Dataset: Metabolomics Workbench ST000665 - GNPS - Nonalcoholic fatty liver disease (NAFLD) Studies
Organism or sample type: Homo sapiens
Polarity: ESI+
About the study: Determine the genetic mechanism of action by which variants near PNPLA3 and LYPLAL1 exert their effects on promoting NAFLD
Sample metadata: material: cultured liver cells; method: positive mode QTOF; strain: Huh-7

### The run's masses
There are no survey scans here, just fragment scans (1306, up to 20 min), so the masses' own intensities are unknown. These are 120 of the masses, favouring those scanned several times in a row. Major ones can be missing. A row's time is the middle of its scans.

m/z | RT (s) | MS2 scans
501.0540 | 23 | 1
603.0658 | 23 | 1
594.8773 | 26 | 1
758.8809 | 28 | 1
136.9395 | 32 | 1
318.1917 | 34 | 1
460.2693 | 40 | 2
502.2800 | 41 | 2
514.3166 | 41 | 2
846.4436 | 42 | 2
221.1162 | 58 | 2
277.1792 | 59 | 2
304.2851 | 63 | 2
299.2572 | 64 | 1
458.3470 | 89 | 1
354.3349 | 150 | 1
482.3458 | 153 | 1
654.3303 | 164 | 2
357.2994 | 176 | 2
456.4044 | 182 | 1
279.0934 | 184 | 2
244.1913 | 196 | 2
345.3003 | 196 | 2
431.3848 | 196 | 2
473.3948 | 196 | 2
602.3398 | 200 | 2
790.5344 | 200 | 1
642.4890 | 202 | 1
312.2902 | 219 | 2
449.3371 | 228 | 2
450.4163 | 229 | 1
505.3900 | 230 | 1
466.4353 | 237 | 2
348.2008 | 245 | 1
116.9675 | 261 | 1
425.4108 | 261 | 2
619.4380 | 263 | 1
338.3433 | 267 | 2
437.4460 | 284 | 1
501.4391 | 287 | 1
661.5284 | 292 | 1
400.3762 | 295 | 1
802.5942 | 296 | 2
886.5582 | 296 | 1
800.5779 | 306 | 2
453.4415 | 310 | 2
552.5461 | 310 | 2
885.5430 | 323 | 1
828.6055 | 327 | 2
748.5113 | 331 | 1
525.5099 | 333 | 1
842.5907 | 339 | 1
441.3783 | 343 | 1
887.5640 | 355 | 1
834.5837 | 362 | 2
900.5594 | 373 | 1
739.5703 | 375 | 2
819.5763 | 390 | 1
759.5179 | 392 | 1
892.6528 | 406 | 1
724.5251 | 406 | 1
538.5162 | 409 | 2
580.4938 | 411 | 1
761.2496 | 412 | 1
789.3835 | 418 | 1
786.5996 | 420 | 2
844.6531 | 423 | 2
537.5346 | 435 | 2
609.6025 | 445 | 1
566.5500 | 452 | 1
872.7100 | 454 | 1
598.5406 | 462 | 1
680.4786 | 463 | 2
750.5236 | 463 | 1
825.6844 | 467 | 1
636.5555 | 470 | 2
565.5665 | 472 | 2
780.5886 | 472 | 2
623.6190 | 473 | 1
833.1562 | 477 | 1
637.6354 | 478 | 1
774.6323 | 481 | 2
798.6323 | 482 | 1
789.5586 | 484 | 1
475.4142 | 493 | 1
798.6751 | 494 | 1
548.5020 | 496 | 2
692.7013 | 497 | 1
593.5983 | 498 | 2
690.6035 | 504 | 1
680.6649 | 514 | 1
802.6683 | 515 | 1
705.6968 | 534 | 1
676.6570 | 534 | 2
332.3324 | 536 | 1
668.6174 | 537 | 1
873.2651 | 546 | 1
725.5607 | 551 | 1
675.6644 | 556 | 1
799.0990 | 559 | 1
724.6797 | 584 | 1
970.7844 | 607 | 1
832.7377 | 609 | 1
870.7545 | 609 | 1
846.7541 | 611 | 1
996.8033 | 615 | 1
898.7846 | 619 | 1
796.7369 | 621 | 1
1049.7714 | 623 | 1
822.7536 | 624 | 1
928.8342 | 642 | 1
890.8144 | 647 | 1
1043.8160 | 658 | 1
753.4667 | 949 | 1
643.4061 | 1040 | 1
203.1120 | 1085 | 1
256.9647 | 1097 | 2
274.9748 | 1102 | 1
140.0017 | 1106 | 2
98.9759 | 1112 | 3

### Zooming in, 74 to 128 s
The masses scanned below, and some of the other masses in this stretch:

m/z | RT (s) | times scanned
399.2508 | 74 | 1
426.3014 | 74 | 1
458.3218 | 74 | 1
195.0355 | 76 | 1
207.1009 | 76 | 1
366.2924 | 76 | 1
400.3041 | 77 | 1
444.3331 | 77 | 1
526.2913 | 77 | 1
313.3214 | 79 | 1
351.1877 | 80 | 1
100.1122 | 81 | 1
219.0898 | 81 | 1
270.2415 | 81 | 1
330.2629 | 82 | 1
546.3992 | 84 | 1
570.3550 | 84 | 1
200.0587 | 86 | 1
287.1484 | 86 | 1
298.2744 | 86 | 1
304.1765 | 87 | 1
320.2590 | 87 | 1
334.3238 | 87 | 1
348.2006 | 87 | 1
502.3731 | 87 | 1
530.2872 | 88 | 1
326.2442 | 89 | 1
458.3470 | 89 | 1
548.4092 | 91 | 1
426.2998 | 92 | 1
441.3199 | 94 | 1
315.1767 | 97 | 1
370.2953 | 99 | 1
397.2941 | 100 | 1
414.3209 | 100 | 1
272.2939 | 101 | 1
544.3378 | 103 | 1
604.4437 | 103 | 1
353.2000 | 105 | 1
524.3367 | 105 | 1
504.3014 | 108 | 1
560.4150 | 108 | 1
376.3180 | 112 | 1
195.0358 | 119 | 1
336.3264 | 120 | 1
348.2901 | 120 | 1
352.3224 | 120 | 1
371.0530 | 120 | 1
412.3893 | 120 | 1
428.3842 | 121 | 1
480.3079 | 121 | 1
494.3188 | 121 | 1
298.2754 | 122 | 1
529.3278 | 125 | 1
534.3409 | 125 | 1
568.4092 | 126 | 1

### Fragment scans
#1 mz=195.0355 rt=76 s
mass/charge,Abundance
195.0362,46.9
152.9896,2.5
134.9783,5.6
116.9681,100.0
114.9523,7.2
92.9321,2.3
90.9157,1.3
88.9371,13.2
Reads as inorganic or metal-containing ion.

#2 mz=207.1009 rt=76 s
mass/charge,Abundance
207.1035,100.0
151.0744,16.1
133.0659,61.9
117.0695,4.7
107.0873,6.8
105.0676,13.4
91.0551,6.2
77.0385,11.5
The ion is C12H15O3+.
Assigned peaks: 77.0385 C6H5+ | 91.0551 C7H7+ | 117.0695 C9H9+ loss of C3H6O3 | 133.0659 C9H9O+ loss of C3H6O2 | 207.1035 precursor

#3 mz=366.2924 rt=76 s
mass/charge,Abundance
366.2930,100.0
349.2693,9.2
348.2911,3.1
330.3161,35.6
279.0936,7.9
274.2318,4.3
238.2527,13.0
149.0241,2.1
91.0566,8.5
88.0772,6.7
Likely formula C23H40ClN ([M+H]+, ion C23H41ClN+). Class: Benzene and substituted derivatives. This scan alone may not settle the call.
Assigned peaks: 238.2527 C16H32N+ | 274.2318 C16H33ClN+ loss of C7H8 | 330.3161 C23H40N+ loss of HCl | 366.2930 precursor

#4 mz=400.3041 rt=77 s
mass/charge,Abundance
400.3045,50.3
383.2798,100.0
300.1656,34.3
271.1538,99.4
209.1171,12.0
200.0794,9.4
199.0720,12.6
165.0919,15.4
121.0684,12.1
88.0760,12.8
Likely formula C22H38O5 ([M+NH4]+, ion C22H42NO5+).
Structure candidates for C22H38O5 [M+NH4]+, most likely first: 48% Triton X-45(n=4), CC(C)(C)CC(C)(C)c1ccc(OCCOCCOCCOCCO)cc1 | 4% CCCCCC(C)(C)c1ccc(OCCOCCOCCOCCO)cc1 | 3% 2-[2-[2-(2-octoxyethoxy)ethoxy]ethoxy]ethoxybenzene, CCCCCCCCOCCOCCOCCOCCOc1ccccc1 | 45% not listed
Assigned peaks: 165.0919 C10H13O2+ | 209.1171 C12H17O3+ | 271.1538 C14H23O5+ | 383.2798 C22H39O5+ loss of NH3 | 400.3045 precursor

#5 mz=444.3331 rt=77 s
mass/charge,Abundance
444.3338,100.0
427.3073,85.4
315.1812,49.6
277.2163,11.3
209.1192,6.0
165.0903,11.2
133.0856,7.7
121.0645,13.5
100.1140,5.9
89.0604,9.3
Likely CC(C)(C)CC(C)(C)c1ccc(OCCOCCOCCOCCOCCO)cc1 (C24H42O6, [M+NH4]+). Class: Benzene and substituted derivatives.
Structure candidates for C24H42O6 [M+NH4]+, most likely first: 72% CC(C)(C)CC(C)(C)c1ccc(OCCOCCOCCOCCOCCO)cc1 | 5% CCCCCC(C)(C)c1ccc(OCCOCCOCCOCCOCCO)cc1 | 23% not listed
Assigned peaks: 121.0645 C8H9O+ | 165.0903 C10H13O2+ | 315.1812 C16H27O6+ from *c1ccc(OCCOCCOCCOCCOCCO)cc1 | 427.3073 C24H43O6+ loss of NH3 | 444.3338 precursor

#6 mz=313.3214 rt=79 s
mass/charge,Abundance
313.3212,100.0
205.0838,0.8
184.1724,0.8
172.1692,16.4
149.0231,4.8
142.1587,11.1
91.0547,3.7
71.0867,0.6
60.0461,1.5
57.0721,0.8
Likely formula C19H40N2O ([M+H]+, ion C19H41N2O+). Class: Carboxylic acids and derivatives.
Assigned peaks: 91.0547 C7H7+ | 142.1587 C9H20N+ | 172.1692 C10H22NO+ | 313.3212 precursor

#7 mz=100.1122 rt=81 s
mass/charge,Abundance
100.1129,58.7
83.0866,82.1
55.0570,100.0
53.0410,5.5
The ion is C6H14N+.

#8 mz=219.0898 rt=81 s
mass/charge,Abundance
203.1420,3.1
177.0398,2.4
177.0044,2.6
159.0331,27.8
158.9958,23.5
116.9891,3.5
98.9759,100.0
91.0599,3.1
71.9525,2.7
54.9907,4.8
Reads as metal adduct ion.

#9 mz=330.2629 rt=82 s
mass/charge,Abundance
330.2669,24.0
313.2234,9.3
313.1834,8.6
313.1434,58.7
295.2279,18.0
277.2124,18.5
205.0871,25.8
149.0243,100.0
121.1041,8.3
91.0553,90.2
The ion is C18H36NO4+.

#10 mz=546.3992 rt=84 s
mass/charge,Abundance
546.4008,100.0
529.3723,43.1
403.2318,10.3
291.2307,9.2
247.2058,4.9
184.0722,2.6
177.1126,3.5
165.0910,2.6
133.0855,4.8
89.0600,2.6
Likely formula C29H52O8 ([M+NH4]+, ion C29H56NO8+). Class: Benzene and substituted derivatives.
Structure candidates for C29H52O8 [M+NH4]+, most likely first: 31% CCCCCCC(C)(C)c1ccc(OCCOCCOCCOCCOCCOCCOCCO)cc1 | 15% CCCCCCCCCc1ccc(OCCOCCOCCOCCOCCOCCOCCO)cc1 | 5% CCC(C)CCC(CC)c1ccc(OCCOCCOCCOCCOCCOCCOCCO)cc1 | 4% CC(C)CCCCCCc1ccc(OCCOCCOCCOCCOCCOCCOCCO)cc1 | 45% not listed
Assigned peaks: 165.0910 C10H13O2+ | 247.2058 C17H27O+ | 291.2307 C19H31O2+ | 403.2318 C20H35O8+ | 529.3723 C29H53O8+ loss of NH3 | 546.4008 precursor

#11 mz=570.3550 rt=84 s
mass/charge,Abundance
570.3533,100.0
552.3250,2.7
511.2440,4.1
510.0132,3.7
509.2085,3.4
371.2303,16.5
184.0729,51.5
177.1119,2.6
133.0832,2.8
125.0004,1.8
The ion is C30H53NO7P+. Class: Glycerophospholipids.
Assigned peaks: 184.0729 C5H15NO4P+ | 570.3533 precursor

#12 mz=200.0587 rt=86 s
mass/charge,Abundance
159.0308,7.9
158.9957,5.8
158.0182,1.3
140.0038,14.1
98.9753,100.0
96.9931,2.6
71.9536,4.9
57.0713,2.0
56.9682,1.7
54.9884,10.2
Reads as calcium adduct ion (CaC7H14NO3+).

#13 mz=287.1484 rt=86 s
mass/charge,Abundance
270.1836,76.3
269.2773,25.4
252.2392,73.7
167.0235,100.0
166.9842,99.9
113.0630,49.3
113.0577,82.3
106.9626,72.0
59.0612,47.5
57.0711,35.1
The ion is C14H23O6+. Another ion of the same compound would help confirm this.

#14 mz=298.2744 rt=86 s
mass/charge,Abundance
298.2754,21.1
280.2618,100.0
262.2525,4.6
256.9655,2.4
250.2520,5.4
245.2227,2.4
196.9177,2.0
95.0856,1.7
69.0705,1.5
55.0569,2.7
Tentative composition C18H36NO2+. Another ion of the same compound would help confirm this.

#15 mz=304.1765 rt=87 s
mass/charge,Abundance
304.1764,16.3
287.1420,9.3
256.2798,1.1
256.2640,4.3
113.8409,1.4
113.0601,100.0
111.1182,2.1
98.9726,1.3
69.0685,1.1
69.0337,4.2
Tentatively C=C(C)C(=O)OCCOCCOCCOC(=O)C(=C)C or a related isomer (C14H22O6, [M+NH4]+). Class: Carboxylic acids and derivatives.
Structure candidates for C14H22O6 [M+NH4]+, most likely first: 46% C=C(C)C(=O)OCCOCCOCCOC(=O)C(=C)C | 54% not listed
Assigned peaks: 69.0337 C4H5O+ | 113.0601 C6H9O2+ | 304.1764 precursor

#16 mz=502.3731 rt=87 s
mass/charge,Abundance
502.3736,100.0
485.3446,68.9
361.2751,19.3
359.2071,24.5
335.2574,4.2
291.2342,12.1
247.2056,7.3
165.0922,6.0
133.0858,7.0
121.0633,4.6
Tentative composition C27H52NO7+. This scan alone may not settle the call.

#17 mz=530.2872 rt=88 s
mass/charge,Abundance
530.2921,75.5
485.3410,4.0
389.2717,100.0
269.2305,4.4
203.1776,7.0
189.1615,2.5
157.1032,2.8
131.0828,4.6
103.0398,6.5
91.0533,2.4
Neutral losses: C2H8NO4P to 389.2717. By mass alone: 103.0398 C4H7O3+.

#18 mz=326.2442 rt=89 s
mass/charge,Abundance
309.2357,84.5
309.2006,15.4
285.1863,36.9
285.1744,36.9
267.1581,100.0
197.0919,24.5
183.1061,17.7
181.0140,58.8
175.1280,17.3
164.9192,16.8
Unassigned.

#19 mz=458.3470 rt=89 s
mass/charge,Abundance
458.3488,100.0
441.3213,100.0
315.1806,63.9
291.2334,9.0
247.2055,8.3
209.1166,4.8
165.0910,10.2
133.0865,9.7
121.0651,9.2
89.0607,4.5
Likely formula C25H44O6 ([M+NH4]+, ion C25H48NO6+). Class: Benzene and substituted derivatives.
Structure candidates for C25H44O6 [M+NH4]+, most likely first: 50% CCCCCCC(C)(C)c1ccc(OCCOCCOCCOCCOCCO)cc1 | 6% CCCCCCCCCc1ccc(OCCOCCOCCOCCOCCO)cc1 | 4% CCC(C)CCC(CC)c1ccc(OCCOCCOCCOCCOCCO)cc1 | 4% CCCCCC(C)(CC)c1ccc(OCCOCCOCCOCCOCCO)cc1 | 36% not listed
Assigned peaks: 121.0651 C8H9O+ | 165.0910 C10H13O2+ | 209.1166 C12H17O3+ | 247.2055 C17H27O+ | 315.1806 C16H27O6+ | 441.3213 C25H45O6+ loss of NH3 | 458.3488 precursor

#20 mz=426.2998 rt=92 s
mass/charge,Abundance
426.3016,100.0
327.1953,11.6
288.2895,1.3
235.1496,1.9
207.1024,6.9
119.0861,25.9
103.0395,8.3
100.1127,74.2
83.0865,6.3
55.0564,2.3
Tentative composition C27H40NO3+.
Assigned peaks: 83.0865 C6H11+ | 100.1127 C6H14N+ | 103.0395 C4H7O3+ | 119.0861 C9H11+ | 207.1024 C12H15O3+ | 327.1953 C21H27O3+ loss of C6H13N | 426.3016 precursor

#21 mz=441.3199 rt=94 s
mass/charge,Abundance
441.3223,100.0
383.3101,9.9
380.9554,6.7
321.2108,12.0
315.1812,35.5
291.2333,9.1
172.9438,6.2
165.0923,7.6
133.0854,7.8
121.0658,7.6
By mass alone: 165.0923 C10H13O2+, 121.0658 C8H9O+.

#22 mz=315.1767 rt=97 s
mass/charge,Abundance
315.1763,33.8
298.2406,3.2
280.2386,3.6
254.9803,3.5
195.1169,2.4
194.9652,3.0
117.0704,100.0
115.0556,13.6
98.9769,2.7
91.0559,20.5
By mass alone: 117.0704 C9H9+, 115.0556 C9H7+.

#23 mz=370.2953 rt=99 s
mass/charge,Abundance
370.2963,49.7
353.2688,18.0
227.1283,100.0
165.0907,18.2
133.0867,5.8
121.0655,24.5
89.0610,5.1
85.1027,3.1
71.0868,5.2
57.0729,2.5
Likely formula C21H36O4 ([M+NH4]+, ion C21H40NO4+).
Structure candidates for C21H36O4 [M+NH4]+, most likely first: 43% CCCCCCC(C)(C)c1ccc(OCCOCCOCCO)cc1 | 3% 2-[2-[2-(4-nonylphenoxy)ethoxy]ethoxy]ethanol, CCCCCCCCCc1ccc(OCCOCCOCCO)cc1 | 54% not listed
Assigned peaks: 71.0868 C5H11+ | 121.0655 C8H9O+ | 165.0907 C10H13O2+ | 227.1283 C12H19O4+ | 353.2688 C21H37O4+ loss of NH3 | 370.2963 precursor

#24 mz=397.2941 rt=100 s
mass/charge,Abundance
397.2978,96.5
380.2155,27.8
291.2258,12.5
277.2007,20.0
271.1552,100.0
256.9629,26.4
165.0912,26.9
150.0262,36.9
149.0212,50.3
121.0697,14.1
Tentative composition C23H41O5+. This scan alone may not settle the call.

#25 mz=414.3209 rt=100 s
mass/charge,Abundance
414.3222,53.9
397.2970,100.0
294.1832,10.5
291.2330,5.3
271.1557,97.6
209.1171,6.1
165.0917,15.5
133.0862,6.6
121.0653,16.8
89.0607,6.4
The ion is C23H44NO5+.
Assigned peaks: 121.0653 C8H9O+ | 165.0917 C10H13O2+ | 209.1171 C12H17O3+ | 271.1557 C14H23O5+ | 397.2970 C23H41O5+ loss of NH3 | 414.3222 precursor

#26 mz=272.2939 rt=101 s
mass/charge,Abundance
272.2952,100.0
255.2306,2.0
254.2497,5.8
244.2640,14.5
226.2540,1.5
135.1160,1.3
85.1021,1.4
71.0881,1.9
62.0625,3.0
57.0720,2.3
The ion is C17H38NO+.
Assigned peaks: 85.1021 C6H13+ | 226.2540 C15H32N+ loss of C2H6O | 244.2640 C15H34NO+ loss of C2H4 | 272.2952 precursor

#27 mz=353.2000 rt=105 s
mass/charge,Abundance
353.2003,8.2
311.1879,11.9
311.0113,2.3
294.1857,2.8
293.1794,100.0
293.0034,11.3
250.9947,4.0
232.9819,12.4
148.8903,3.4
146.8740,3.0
Formula candidates: C16H33O6S+ 0.13. Neutral losses: C2H4O2 to 293.1794.

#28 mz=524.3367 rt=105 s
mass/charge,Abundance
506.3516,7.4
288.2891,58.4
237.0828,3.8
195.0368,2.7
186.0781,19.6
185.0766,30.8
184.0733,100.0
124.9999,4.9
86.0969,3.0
Likely formula C25H50NO8P ([M+H]+, ion C25H51NO8P+). Class: Glycerophospholipids.
Assigned peaks: 124.9999 C2H6O4P+ | 184.0733 C5H15NO4P+ | 288.2891 C17H38NO2+

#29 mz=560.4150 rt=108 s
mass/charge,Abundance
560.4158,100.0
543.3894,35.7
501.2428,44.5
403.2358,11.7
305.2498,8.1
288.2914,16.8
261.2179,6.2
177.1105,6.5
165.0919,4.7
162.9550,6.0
Tentative composition C30H58NO8+. The call may need more than this one scan.
Assigned peaks: 165.0919 C10H13O2+ | 288.2914 C17H38NO2+ | 305.2498 C20H33O2+ | 403.2358 C20H35O8+ | 543.3894 C30H55O8+ loss of NH3 | 560.4158 precursor

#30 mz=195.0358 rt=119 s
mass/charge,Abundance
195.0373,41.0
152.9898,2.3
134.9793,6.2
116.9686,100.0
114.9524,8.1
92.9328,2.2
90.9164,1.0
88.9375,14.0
Reads as inorganic or metal-containing ion.

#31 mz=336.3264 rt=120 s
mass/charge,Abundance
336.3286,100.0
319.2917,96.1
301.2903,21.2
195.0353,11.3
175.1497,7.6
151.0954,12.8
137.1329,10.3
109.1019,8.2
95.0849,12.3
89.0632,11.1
Tentative composition C22H42NO+. This scan alone may not settle the call.

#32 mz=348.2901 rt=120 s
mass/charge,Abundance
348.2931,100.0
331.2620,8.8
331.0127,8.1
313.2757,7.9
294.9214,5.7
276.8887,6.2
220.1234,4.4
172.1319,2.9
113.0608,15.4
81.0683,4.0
The ion is C22H38NO2+.
Assigned peaks: 113.0608 C6H9O2+ | 313.2757 C22H35N+• | 331.2620 C22H35O2+ loss of NH3 | 348.2931 precursor

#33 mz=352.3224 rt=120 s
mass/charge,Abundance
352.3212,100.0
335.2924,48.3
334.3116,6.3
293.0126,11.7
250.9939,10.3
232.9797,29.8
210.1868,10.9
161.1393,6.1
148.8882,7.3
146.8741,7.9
Tentative composition C22H42NO2+.

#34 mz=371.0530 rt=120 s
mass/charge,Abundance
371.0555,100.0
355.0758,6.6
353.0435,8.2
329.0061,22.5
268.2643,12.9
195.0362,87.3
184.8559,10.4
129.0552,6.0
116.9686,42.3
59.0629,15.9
Reads as metal adduct ion.

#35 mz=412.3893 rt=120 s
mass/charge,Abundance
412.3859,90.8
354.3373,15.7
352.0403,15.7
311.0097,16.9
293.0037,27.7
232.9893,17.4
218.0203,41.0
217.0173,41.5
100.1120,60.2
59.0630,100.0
By mass alone: 100.1120 C6H14N+.

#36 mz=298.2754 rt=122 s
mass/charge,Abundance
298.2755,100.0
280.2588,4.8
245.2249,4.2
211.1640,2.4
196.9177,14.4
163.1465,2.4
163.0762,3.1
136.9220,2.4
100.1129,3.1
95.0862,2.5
By mass alone: 100.1129 C6H14N+, 95.0862 C7H11+.

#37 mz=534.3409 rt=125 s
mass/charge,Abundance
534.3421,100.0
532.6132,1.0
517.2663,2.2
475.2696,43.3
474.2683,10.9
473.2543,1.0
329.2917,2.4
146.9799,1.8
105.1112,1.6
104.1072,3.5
Neutral losses: C3H9N to 475.2696. By mass alone: 104.1072 C5H14NO+.

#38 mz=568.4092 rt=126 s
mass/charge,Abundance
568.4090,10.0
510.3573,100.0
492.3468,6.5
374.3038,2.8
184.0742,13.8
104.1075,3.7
Formula candidates: C34H54N3O4+ 0.10.

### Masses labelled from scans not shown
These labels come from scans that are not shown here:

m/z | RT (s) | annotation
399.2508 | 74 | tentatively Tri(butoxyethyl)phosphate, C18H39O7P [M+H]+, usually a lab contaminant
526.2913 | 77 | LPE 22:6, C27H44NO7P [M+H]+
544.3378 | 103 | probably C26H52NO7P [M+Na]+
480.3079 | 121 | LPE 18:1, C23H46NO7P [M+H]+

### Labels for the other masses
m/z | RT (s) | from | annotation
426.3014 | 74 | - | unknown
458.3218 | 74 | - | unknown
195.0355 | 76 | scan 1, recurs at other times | probably an inorganic or metal-containing ion (perhaps background, or a peak's tail)
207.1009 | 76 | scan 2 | C12H15O3+
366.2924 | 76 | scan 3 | probably C23H40ClN [M+H]+
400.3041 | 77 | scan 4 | probably C22H38O5 [M+NH4]+
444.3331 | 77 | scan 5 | likely CC(C)(C)CC(C)(C)c1ccc(OCCOCCOCCOCCOCCO)cc1, C24H42O6 [M+NH4]+, usually a lab contaminant
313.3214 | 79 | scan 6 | probably C19H40N2O [M+H]+
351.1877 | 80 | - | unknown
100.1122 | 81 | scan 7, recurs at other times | probably C6H14N+ (perhaps background, or a peak's tail)
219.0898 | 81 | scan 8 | probably a metal adduct ion
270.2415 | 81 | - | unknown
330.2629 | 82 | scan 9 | probably C18H36NO4+
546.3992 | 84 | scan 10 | probably C29H52O8 [M+NH4]+, in a PEG-type series, so probably a contaminant
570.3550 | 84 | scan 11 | C30H53NO7P+
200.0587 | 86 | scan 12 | probably a calcium adduct ion
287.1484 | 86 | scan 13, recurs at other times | probably C14H23O6+ (perhaps background, or a peak's tail)
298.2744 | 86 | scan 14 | tentatively C18H36NO2+
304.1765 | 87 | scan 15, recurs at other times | tentatively C=C(C)C(=O)OCCOCCOCCOC(=O)C(=C)C or an isomer, C14H22O6 [M+NH4]+, usually a lab contaminant (perhaps background, or a peak's tail)
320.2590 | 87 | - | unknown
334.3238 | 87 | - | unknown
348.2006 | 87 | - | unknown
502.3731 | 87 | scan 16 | tentatively C27H52NO7+, in a PEG-type series, so probably a contaminant
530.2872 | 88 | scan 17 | unknown
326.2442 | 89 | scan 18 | unknown
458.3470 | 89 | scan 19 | probably C25H44O6 [M+NH4]+, in a PEG-type series, so probably a contaminant
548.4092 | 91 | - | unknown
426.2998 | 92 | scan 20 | tentatively C27H40NO3+
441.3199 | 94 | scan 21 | unknown
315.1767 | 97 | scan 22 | unknown
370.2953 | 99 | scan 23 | probably C21H36O4 [M+NH4]+, in a PEG-type series, so probably a contaminant
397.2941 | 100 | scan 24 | tentatively C23H41O5+
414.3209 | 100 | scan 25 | C23H44NO5+, in a PEG-type series, so probably a contaminant
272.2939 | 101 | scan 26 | C17H38NO+
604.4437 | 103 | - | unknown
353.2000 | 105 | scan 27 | unknown
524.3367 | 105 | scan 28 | probably C25H50NO8P [M+H]+
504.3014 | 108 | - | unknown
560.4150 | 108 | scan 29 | tentatively C30H58NO8+
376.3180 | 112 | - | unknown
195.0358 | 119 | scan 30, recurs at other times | probably an inorganic or metal-containing ion (perhaps background, or a peak's tail)
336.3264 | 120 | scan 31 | tentatively C22H42NO+
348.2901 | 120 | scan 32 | C22H38NO2+
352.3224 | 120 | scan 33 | tentatively C22H42NO2+
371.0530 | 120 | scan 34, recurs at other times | probably a metal adduct ion (perhaps background, or a peak's tail)
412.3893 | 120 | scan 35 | unknown
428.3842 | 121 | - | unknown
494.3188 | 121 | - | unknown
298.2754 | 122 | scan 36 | unknown
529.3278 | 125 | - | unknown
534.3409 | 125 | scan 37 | unknown
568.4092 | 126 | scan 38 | unknown